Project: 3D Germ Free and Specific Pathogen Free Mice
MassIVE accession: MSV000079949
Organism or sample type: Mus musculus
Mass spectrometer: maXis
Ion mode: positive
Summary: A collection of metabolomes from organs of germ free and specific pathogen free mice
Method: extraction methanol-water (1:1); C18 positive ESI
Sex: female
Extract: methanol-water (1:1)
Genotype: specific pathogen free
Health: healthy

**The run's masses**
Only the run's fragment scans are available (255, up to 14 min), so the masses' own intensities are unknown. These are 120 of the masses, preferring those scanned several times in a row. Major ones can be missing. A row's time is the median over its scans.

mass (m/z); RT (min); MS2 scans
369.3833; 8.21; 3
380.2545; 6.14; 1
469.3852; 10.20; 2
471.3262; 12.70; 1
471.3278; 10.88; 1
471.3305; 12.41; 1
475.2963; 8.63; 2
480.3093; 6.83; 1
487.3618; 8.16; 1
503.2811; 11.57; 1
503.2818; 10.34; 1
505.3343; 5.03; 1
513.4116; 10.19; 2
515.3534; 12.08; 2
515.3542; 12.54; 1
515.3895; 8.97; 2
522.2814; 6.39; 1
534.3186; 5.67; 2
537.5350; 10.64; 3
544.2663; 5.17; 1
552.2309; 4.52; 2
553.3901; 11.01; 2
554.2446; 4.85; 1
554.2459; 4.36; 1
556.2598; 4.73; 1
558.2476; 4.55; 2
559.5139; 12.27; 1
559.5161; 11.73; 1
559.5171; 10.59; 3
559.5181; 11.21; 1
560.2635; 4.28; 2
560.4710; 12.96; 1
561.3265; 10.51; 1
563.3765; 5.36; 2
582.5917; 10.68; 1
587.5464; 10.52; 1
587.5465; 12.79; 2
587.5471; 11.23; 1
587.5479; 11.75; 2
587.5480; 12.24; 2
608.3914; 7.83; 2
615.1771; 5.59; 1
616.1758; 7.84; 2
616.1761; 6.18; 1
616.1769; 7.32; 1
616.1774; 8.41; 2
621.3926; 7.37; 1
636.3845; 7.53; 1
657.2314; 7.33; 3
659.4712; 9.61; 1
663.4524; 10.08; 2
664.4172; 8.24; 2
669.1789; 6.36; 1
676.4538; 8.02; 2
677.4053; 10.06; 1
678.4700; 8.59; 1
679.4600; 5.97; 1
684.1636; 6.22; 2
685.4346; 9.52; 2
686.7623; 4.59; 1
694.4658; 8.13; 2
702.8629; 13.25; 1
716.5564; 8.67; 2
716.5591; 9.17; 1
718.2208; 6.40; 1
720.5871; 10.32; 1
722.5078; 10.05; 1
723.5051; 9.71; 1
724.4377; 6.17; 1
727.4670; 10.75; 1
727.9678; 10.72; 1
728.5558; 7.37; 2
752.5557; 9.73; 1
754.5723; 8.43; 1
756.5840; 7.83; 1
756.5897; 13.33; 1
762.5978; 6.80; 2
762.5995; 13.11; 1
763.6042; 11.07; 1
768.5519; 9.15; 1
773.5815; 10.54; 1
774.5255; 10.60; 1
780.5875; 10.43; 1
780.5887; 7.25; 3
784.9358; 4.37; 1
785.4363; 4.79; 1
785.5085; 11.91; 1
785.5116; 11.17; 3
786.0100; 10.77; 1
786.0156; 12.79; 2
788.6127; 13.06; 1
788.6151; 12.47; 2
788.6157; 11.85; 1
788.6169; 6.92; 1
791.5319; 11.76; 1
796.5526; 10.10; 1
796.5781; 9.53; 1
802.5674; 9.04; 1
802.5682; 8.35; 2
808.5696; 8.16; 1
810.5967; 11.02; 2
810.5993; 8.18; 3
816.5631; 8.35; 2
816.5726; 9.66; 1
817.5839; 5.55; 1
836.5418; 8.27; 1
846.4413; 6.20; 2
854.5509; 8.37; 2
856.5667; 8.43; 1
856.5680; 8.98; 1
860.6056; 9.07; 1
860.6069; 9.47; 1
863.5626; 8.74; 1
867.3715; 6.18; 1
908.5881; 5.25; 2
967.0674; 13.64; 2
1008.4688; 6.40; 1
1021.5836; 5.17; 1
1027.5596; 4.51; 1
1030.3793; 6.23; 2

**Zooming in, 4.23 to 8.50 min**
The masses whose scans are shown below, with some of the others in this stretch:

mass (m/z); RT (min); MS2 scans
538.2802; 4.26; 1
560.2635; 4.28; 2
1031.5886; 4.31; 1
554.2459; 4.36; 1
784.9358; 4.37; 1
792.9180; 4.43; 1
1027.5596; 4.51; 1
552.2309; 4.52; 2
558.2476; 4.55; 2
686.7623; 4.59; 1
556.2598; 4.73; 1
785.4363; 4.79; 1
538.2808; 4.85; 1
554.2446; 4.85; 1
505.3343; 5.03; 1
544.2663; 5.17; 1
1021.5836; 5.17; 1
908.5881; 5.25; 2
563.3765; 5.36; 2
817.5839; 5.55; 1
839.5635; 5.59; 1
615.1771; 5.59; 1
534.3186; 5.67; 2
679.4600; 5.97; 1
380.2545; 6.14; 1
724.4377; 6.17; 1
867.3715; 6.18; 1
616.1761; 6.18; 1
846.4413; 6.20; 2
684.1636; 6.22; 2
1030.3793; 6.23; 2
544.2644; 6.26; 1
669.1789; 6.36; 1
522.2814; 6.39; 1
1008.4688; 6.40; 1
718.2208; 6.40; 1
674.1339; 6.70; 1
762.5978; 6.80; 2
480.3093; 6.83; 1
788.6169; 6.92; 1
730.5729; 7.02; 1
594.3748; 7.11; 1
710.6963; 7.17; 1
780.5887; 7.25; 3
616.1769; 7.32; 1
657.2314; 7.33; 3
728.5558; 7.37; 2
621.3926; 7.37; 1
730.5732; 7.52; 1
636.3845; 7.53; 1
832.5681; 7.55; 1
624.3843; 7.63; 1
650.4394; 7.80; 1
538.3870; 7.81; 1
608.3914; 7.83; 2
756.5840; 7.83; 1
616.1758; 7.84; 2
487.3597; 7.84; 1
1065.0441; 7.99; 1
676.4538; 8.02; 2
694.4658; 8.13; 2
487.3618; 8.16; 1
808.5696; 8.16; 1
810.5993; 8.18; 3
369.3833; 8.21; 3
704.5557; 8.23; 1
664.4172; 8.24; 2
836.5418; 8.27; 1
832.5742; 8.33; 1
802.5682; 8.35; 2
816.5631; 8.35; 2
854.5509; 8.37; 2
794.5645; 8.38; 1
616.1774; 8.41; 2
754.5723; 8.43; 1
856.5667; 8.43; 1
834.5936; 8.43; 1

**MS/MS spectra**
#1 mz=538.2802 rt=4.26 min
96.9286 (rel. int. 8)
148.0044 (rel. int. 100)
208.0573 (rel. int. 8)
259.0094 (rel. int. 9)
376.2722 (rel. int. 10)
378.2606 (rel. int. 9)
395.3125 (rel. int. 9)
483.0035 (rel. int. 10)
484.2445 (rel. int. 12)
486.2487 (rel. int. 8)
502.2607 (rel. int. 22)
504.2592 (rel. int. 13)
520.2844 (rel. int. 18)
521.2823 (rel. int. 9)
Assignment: Tentatively Taurocholic acid, CC(CCC(=O)NCCS(=O)(=O)O)C1CCC2C3C(O)CC4CC(O)CCC4(C)C3CC(O)C12C or a related isomer (C26H45NO7S, [M+Na]+). Likely class: Steroids and steroid derivatives.
Assigned peaks: 148.0044 = C2H7NNaO3S+; 208.0573 = C8H11NNaO4+; 378.2606 = C20H37NNaO4+; 486.2487 = C22H41NNaO7S+ loss of C4H4

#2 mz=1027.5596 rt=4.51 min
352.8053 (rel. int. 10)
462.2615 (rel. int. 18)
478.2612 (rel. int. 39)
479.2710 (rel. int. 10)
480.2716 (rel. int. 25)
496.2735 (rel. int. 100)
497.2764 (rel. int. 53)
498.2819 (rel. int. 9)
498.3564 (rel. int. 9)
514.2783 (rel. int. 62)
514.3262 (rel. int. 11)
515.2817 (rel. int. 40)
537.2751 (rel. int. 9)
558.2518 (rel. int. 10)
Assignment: Composition C52H87N2O14S2+; not identified further. Likely class: Steroids and steroid derivatives.
Assigned peaks: 498.3564 = C31H48NO4+

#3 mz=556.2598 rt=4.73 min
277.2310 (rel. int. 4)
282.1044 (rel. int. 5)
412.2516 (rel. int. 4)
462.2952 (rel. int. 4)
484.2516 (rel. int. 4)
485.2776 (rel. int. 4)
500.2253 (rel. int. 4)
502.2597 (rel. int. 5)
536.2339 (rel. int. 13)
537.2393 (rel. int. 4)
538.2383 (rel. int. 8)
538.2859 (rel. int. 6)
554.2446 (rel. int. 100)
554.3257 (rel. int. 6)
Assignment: Candidate ion formulas, none certain: C31H37F3N3OS+ 0.36.

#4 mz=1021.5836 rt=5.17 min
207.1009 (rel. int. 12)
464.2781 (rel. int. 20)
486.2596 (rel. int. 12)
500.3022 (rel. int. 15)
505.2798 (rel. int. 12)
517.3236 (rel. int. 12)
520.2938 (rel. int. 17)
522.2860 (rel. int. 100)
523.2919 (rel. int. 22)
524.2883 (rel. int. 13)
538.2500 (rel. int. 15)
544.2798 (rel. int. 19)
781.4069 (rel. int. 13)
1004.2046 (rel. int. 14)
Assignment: Composition C52H90N2NaO12S2+; not identified further. This scan alone may not settle the call. Some main peaks are unassigned, so the spectrum may be mixed.

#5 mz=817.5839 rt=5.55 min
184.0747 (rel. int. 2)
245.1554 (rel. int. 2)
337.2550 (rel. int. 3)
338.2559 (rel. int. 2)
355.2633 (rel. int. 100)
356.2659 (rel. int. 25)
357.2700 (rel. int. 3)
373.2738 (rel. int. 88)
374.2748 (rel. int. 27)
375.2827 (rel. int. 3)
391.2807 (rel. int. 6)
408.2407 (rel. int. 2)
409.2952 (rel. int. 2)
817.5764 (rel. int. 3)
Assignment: Composition C48H81O10+; not identified further. Likely class: Steroids and steroid derivatives.
Assigned peaks: 355.2633 = C24H35O2+; 373.2738 = C24H37O3+; 817.5764 = C48H81O10+ (precursor)

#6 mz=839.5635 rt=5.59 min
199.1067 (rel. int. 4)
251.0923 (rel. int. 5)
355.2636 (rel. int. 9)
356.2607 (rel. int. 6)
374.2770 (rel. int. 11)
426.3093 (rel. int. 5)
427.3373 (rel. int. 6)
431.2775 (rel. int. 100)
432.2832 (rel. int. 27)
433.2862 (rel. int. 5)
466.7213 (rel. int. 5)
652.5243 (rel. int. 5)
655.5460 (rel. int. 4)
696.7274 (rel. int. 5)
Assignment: Composition C48H80NaO10+; not identified further. Likely class: Steroids and steroid derivatives.
Assigned peaks: 251.0923 = C13H15O5+; 355.2636 = C24H35O2+

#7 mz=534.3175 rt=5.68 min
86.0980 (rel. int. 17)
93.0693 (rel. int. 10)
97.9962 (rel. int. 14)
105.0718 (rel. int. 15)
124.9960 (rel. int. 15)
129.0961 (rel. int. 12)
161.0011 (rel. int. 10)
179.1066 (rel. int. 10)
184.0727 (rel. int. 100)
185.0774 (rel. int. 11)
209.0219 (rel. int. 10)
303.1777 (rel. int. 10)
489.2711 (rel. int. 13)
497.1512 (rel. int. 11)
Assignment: Probably PC 18:2, C26H48NO8P, as [M+H]+.

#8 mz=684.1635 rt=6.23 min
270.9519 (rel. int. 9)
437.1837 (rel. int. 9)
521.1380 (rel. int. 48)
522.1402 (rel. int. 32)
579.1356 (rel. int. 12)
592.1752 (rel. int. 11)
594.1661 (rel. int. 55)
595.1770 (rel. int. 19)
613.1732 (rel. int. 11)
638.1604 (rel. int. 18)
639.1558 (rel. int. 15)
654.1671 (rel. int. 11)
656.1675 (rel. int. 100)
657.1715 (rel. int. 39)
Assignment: Mass differences fit CO to 656.1675, CH2O2 to 638.1604.

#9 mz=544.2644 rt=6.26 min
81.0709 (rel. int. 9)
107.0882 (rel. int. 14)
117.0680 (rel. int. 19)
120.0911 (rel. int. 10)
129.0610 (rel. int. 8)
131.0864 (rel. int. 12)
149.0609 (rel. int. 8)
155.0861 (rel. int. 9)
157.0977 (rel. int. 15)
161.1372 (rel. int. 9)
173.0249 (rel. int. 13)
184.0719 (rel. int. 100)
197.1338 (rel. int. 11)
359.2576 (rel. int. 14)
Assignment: By mass alone: 155.0861 C12H11+, 131.0864 C10H11+.

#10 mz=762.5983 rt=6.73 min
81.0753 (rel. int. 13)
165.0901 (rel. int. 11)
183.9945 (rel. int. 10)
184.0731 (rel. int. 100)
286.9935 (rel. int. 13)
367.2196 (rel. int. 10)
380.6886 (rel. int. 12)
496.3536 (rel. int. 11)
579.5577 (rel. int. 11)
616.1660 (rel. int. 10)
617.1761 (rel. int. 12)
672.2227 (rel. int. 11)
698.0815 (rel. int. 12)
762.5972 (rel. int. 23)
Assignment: phosphatidylcholine; PC 34:0; C42H84NO8P; [M+H]+.
Assigned peaks: 165.0901 = C10H13O2+; 762.5972 = C42H85NO8P+ (precursor)

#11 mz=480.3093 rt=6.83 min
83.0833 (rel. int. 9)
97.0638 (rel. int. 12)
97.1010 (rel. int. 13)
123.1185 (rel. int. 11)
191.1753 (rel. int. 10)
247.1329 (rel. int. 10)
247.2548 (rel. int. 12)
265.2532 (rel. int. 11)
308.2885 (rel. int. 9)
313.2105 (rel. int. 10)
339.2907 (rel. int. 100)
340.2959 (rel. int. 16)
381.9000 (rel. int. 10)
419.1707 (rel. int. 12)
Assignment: LPE 18:1, C23H46NO7P, [M+H]+; lysophosphatidylethanolamine by its class-specific fragments.
Assigned peaks: 97.1010 = C7H13+; 247.1329 = C15H19O3+; 265.2532 = C18H33O+; 339.2907 = C21H39O3+

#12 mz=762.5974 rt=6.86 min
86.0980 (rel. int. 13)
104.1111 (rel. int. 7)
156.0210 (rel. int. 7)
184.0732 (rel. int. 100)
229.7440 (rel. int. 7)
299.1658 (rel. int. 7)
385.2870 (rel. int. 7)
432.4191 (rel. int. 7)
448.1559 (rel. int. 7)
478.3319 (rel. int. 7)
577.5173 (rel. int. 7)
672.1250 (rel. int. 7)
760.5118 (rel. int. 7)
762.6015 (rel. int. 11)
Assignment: PC 34:0, C42H84NO8P, [M+H]+; phosphatidylcholine by its class-specific fragments.
Assigned peaks: 299.1658 = C19H23O3+; 432.4191 = C29H54NO+; 478.3319 = C24H49NO6P+; 577.5173 = C37H69O4+; 762.6015 = C42H85NO8P+ (precursor)

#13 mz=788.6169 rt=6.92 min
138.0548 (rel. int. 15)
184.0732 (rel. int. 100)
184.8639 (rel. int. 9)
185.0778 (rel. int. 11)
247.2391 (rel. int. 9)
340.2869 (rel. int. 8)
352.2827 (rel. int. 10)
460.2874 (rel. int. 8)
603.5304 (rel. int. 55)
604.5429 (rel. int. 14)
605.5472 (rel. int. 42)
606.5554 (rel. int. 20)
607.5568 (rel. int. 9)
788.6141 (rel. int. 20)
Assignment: [M+H]+ of PC 36:1, C44H86NO8P (rule-based lipid annotation).
Assigned peaks: 138.0548 = C7H8NO2+; 352.2827 = C21H38NO3+; 605.5472 = C39H73O4+; 606.5554 = C35H77NO4P+; 788.6141 = C44H87NO8P+ (precursor)

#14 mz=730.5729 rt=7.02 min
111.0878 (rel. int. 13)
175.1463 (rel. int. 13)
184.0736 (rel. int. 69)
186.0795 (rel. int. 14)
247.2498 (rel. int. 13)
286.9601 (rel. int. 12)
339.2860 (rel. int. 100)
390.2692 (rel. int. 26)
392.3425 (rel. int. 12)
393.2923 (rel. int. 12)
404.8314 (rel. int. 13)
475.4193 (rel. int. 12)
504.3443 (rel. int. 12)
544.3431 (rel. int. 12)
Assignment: Composition C41H81NO7P+; not identified further.

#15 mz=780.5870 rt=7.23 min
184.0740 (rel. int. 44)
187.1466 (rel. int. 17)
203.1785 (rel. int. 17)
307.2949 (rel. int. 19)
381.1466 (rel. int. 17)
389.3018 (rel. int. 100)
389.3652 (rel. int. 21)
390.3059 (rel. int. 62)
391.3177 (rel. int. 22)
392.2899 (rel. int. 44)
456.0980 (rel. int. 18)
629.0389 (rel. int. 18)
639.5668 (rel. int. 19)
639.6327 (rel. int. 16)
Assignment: Best ion formula, uncertain: C45H83NO7P+.

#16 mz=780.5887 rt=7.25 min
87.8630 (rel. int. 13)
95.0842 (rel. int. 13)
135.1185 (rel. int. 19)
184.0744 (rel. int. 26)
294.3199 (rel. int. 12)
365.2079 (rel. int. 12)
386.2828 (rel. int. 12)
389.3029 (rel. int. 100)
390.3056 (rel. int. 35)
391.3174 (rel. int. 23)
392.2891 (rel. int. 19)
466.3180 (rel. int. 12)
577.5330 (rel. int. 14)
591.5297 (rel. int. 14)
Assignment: Composition C45H83NO7P+; not identified further. Likely class: Glycerophospholipids.
Assigned peaks: 365.2079 = C17H34O6P+; 389.3029 = C25H41O3+

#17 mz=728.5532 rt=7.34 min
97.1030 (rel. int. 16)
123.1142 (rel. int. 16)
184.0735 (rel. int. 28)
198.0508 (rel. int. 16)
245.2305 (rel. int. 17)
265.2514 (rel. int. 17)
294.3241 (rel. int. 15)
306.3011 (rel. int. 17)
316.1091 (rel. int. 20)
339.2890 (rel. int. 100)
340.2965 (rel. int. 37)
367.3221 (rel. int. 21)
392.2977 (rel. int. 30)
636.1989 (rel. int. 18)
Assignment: Best ion formula, uncertain: C41H79NO7P+. This scan alone may not settle the call.

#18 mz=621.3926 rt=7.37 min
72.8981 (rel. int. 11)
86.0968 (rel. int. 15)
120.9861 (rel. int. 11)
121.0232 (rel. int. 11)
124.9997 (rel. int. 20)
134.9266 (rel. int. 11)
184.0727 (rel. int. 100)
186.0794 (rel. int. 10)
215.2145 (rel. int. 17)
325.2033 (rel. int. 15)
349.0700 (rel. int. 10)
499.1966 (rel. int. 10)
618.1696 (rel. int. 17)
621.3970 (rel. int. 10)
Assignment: Best ion formula, uncertain: C31H59NO9P+. The selected precursor is its M+1 isotope peak.

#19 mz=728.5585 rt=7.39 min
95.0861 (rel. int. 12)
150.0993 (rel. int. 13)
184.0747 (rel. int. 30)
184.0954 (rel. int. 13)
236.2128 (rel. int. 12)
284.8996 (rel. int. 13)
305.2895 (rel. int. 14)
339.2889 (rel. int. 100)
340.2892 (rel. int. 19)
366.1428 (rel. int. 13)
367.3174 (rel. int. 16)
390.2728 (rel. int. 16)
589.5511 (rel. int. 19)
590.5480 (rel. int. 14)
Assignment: Composition C41H79NO7P+; not identified further. Likely class: Glycerophospholipids.
Assigned peaks: 95.0861 = C7H11+; 339.2889 = C21H39O3+; 590.5480 = C38H72NO3+

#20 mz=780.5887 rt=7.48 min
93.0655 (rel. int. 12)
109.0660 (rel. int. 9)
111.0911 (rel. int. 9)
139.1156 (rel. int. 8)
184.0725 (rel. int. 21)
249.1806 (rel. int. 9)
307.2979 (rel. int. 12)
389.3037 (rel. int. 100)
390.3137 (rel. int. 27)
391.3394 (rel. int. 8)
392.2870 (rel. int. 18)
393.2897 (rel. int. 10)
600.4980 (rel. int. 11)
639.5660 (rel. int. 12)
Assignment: Composition C45H83NO7P+; not identified further. Likely class: Glycerophospholipids.
Assigned peaks: 307.2979 = C21H39O+; 389.3037 = C25H41O3+; 600.4980 = C38H66NO4+

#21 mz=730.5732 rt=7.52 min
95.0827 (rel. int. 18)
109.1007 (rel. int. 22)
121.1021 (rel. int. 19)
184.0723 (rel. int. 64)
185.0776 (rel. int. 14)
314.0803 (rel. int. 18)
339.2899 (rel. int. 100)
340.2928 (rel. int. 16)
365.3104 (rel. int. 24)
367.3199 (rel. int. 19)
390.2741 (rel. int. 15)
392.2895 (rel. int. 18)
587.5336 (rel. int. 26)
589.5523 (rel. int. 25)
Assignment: Composition C41H81NO7P+; not identified further.

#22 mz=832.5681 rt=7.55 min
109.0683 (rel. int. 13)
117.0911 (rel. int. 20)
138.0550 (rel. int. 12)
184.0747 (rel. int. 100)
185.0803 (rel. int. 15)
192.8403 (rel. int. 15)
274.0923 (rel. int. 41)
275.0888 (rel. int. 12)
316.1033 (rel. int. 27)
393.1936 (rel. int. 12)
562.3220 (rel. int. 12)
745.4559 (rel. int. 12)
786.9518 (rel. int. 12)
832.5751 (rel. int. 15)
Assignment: Ion C44H83NO11P+, likely [M+H]+ of C44H82NO11P; structure open.
Assigned peaks: 117.0911 = C6H13O2+; 138.0550 = C7H8NO2+; 274.0923 = C11H16NO7+; 275.0888 = C8H20O8P+; 316.1033 = C13H18NO8+; 393.1936 = C24H27NO4+•; 832.5751 = C44H83NO11P+ (precursor)
Structure candidates for C44H82NO11P [M+H]+, most likely first: 0.20 p-isopgf2-pc, CCCCCCCCCCCCCCCC(=O)OCC(COP(=O)([O-])OCC[N+](C)(C)C)OC(=O)CCCC=CCC1C(O)CC(O)C1C=CC(O)CCCCC; 0.80 something else

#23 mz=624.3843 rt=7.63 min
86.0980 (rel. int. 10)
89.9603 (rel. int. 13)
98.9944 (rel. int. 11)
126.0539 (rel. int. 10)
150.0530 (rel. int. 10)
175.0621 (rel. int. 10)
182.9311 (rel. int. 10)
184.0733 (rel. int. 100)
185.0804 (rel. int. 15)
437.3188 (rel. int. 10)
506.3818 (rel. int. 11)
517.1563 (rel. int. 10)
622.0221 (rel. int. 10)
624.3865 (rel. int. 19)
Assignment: Best ion formula, uncertain: C30H59NO10P+. This scan alone may not settle the call.
Assigned peaks: 98.9944 = C3HNO3+•; 175.0621 = C10H9NO2+•; 185.0804 = C9H13O4+; 624.3865 = C30H59NO10P+ (precursor)

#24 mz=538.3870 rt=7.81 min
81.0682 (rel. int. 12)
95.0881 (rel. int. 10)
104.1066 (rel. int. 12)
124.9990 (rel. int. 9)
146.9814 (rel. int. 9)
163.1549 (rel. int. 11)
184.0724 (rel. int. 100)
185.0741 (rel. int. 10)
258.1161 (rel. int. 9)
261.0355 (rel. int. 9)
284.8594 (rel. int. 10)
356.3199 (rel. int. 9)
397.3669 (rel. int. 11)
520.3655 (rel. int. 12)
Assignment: Composition C27H57NO7P+; not identified further. Likely class: Glycerophospholipids.
Assigned peaks: 104.1066 = C5H14NO+; 124.9990 = C2H6O4P+; 397.3669 = C25H49O3+

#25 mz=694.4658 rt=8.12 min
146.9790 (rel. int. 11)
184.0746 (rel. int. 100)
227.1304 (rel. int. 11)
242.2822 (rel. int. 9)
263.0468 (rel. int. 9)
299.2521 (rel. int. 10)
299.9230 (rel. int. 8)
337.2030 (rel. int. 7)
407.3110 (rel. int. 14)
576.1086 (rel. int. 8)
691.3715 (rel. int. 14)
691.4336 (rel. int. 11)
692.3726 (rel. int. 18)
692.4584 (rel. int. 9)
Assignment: Best ion formula, uncertain: C35H69NO10P+.
Assigned peaks: 146.9790 = C3HNO6+•; 227.1304 = C15H17NO+•; 263.0468 = C13H12O4P+
Structure candidates for C35H69NO10P [M]+, most likely first: 0.14 CCCCCCCCCCCC(=O)OC1C(COP(=O)(O)OCC[N+](C)(C)C)OC(OC)C1OC(=O)CCCCCCCCCCC; 0.86 something else

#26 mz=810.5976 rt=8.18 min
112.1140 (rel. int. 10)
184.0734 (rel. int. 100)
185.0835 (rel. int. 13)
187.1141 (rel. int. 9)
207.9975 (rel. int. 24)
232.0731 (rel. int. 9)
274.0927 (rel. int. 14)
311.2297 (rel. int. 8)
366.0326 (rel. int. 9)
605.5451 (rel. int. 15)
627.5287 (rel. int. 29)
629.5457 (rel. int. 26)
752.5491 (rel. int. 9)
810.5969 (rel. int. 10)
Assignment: Fragments are those of a phosphatidylcholine. Mass fits PC 38:4, C46H84NO8P, as [M+H]+.
Assigned peaks: 185.0835 = C12H11NO+•; 232.0731 = C9H15NO4P+; 810.5969 = C46H85NO8P+ (precursor)

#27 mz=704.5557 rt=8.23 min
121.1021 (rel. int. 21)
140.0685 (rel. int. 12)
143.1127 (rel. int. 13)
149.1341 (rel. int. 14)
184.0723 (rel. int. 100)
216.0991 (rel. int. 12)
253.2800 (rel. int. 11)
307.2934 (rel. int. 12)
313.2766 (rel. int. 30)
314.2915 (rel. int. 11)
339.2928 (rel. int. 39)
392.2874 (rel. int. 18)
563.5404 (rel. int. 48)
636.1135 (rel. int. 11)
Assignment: Best ion formula, uncertain: C39H79NO7P+. Likely class: Glycerophospholipids.
Assigned peaks: 121.1021 = C9H13+; 216.0991 = C6H19NO5P+; 313.2766 = C22H35N+•; 339.2928 = C24H37N+•; 563.5404 = C37H71O3+

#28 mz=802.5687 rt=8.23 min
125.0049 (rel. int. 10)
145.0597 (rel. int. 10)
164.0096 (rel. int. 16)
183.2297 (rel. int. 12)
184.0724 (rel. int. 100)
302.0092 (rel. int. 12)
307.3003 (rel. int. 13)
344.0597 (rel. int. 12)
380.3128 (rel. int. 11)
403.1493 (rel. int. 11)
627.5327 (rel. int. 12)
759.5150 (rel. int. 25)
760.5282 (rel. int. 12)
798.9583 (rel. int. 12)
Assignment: Level 4: C47H81NO7P+.
Assigned peaks: 307.3003 = C21H39O+; 627.5327 = C41H71O4+; 759.5150 = C44H74NO7P+•; 760.5282 = C44H75NO7P+ loss of C3H6

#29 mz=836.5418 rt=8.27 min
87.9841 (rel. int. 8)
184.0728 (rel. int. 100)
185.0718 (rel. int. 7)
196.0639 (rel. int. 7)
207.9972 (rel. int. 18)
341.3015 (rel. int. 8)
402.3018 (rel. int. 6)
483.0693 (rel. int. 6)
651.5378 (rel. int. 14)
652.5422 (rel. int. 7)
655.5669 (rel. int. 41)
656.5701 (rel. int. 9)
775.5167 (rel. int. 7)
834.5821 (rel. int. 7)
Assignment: Probably PS 40:6, C46H78NO10P, as [M+H]+.
Assigned peaks: 402.3018 = C25H40NO3+; 652.5422 = C39H75NO4P+; 655.5669 = C43H75O4+

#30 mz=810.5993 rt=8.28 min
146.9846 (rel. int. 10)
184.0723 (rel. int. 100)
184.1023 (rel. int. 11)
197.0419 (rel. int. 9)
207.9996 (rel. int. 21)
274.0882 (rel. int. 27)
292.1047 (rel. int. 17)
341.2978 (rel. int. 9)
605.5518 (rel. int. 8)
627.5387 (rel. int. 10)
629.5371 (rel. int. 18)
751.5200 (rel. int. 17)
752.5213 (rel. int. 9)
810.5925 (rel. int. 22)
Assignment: Composition C46H85NO8P+; not identified further. Likely class: Glycerophospholipids.
Assigned peaks: 146.9846 = C4H4O4P+; 207.9996 = C5H7NO6P+; 605.5518 = C39H73O4+; 752.5213 = C42H75NO8P+ loss of C4H10; 810.5925 = C46H85NO8P+ (precursor)

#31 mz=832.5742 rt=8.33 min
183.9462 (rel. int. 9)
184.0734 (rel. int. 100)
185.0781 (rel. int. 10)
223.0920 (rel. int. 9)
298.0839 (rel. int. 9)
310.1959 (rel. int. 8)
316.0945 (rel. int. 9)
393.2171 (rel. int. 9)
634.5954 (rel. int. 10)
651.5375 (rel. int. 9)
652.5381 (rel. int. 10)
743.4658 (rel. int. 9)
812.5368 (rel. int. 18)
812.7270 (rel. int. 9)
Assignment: Ion C44H83NO11P+, likely [M+H]+ of C44H82NO11P; structure open. This scan alone may not settle the call.
Assigned peaks: 298.0839 = C13H17NO5P+; 316.0945 = C13H19NO6P+; 393.2171 = C22H34O4P+
Structure candidates for C44H82NO11P [M+H]+, most likely first: 0.15 p-isopgf2-pc, CCCCCCCCCCCCCCCC(=O)OCC(COP(=O)([O-])OCC[N+](C)(C)C)OC(=O)CCCC=CCC1C(O)CC(O)C1C=CC(O)CCCCC; 0.85 something else

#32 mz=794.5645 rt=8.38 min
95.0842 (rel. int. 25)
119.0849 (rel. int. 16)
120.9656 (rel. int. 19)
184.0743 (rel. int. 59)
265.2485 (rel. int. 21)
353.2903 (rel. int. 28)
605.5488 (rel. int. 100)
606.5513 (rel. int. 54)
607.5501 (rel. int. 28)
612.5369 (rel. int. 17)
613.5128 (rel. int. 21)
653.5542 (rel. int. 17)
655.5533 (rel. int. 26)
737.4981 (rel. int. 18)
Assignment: By mass alone: 119.0849 C9H11+.

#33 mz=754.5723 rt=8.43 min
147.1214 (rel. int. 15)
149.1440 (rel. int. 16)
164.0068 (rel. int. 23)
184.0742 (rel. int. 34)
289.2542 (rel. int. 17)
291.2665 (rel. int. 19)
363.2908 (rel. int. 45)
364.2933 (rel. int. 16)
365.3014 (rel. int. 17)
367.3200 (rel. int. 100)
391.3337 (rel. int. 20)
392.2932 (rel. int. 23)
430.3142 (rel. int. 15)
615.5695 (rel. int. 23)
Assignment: Best ion formula, uncertain: C43H81NO7P+. Likely class: Glycerophospholipids.
Assigned peaks: 289.2542 = C20H33O+; 291.2665 = C20H35O+; 363.2908 = C23H39O3+; 367.3200 = C23H43O3+; 615.5695 = C41H75O3+

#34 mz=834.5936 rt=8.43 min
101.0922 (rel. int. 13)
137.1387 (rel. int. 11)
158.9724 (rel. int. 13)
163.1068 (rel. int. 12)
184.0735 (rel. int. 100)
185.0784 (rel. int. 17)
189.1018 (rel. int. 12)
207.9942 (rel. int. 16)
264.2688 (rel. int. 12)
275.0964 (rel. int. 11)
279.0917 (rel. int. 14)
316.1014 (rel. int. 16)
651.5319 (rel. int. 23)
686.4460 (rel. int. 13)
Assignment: Tentatively the lipid PC 40:6 (C48H84NO8P, [M+H]+). This scan alone may not settle the call.
Assigned peaks: 158.9724 = C4H2NO4P+•; 264.2688 = C18H34N+

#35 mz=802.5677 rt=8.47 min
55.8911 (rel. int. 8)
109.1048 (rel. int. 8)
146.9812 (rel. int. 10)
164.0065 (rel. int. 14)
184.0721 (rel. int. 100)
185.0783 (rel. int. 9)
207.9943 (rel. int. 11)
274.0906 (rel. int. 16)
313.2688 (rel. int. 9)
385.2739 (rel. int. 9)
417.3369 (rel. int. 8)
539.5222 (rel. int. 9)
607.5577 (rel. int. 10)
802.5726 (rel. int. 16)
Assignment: No annotation.

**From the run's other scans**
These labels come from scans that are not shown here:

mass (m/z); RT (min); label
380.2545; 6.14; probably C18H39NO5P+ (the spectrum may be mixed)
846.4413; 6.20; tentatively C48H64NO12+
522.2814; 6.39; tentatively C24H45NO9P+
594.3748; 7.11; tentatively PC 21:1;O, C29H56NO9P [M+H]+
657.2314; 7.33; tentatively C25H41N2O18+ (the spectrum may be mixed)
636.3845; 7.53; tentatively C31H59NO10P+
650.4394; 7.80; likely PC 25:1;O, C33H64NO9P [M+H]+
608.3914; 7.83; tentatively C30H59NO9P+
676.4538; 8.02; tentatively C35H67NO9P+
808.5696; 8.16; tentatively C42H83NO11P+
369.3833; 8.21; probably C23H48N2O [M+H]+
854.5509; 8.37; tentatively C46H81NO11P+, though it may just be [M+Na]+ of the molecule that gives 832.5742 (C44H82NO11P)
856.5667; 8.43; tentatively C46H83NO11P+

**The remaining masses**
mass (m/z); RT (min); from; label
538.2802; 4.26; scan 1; tentatively Taurocholic acid or an isomer, C26H45NO7S [M+Na]+
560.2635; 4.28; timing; probably [M+2Na-H]+ of the molecule that gives 538.2802 (tentatively Taurocholic acid or an isomer)
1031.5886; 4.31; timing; probably [2M+H]+ of the molecule that gives 538.2802 (tentatively Taurocholic acid or an isomer)
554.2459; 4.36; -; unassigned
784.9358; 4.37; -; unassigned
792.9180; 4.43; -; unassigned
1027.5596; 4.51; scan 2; C52H87N2O14S2+
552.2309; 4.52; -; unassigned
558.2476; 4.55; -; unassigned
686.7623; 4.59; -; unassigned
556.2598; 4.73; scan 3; unassigned
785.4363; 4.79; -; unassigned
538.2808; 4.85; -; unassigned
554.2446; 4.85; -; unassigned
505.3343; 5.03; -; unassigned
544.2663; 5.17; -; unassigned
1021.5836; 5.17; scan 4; probably C52H90N2NaO12S2+ (the spectrum may be mixed)
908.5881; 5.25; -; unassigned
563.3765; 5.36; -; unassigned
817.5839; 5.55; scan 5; C48H81O10+
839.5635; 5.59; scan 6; C48H80NaO10+
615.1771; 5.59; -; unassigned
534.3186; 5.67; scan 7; likely PC 18:2, C26H48NO8P [M+H]+
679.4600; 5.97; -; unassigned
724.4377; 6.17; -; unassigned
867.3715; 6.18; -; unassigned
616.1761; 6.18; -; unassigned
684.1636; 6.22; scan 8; unassigned
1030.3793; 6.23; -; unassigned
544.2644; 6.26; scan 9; unassigned
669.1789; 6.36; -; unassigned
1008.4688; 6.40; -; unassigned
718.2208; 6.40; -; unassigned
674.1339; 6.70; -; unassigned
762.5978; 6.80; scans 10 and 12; PC 34:0, C42H84NO8P [M+H]+
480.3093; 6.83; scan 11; LPE 18:1, C23H46NO7P [M+H]+
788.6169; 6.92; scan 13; PC 36:1, C44H86NO8P [M+H]+
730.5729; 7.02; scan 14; probably C41H81NO7P+
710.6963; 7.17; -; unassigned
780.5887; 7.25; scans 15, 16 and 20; tentatively C45H83NO7P+
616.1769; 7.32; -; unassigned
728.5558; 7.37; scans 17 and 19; tentatively C41H79NO7P+
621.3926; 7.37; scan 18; perhaps an isotope peak of C31H59NO9P+
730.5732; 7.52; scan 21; probably C41H81NO7P+
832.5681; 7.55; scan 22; probably C44H82NO11P [M+H]+
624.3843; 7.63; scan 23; tentatively C30H59NO10P+
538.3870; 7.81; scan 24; C27H57NO7P+
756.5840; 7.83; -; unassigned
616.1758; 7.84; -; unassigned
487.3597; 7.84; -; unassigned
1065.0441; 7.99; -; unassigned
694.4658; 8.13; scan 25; tentatively C35H69NO10P+
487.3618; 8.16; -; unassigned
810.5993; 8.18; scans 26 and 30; PC 38:4, C46H84NO8P [M+H]+
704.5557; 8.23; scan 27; tentatively C39H79NO7P+
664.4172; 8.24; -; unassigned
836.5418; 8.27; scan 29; likely PS 40:6, C46H78NO10P [M+H]+
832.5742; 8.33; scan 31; probably C44H82NO11P [M+H]+
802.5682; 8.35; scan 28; C47H81NO7P+
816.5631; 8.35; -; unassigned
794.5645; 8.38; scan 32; unassigned
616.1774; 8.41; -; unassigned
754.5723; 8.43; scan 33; tentatively C43H81NO7P+
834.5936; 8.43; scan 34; tentatively PC 40:6, C48H84NO8P [M+H]+

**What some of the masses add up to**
- At 4.26 min, 3 masses probably come from one molecule, tentatively Taurocholic acid or an isomer (C26H45NO7S): 538.2802 [M+Na]+, 560.2635 [M+2Na-H]+ and 1031.5886 [2M+H]+.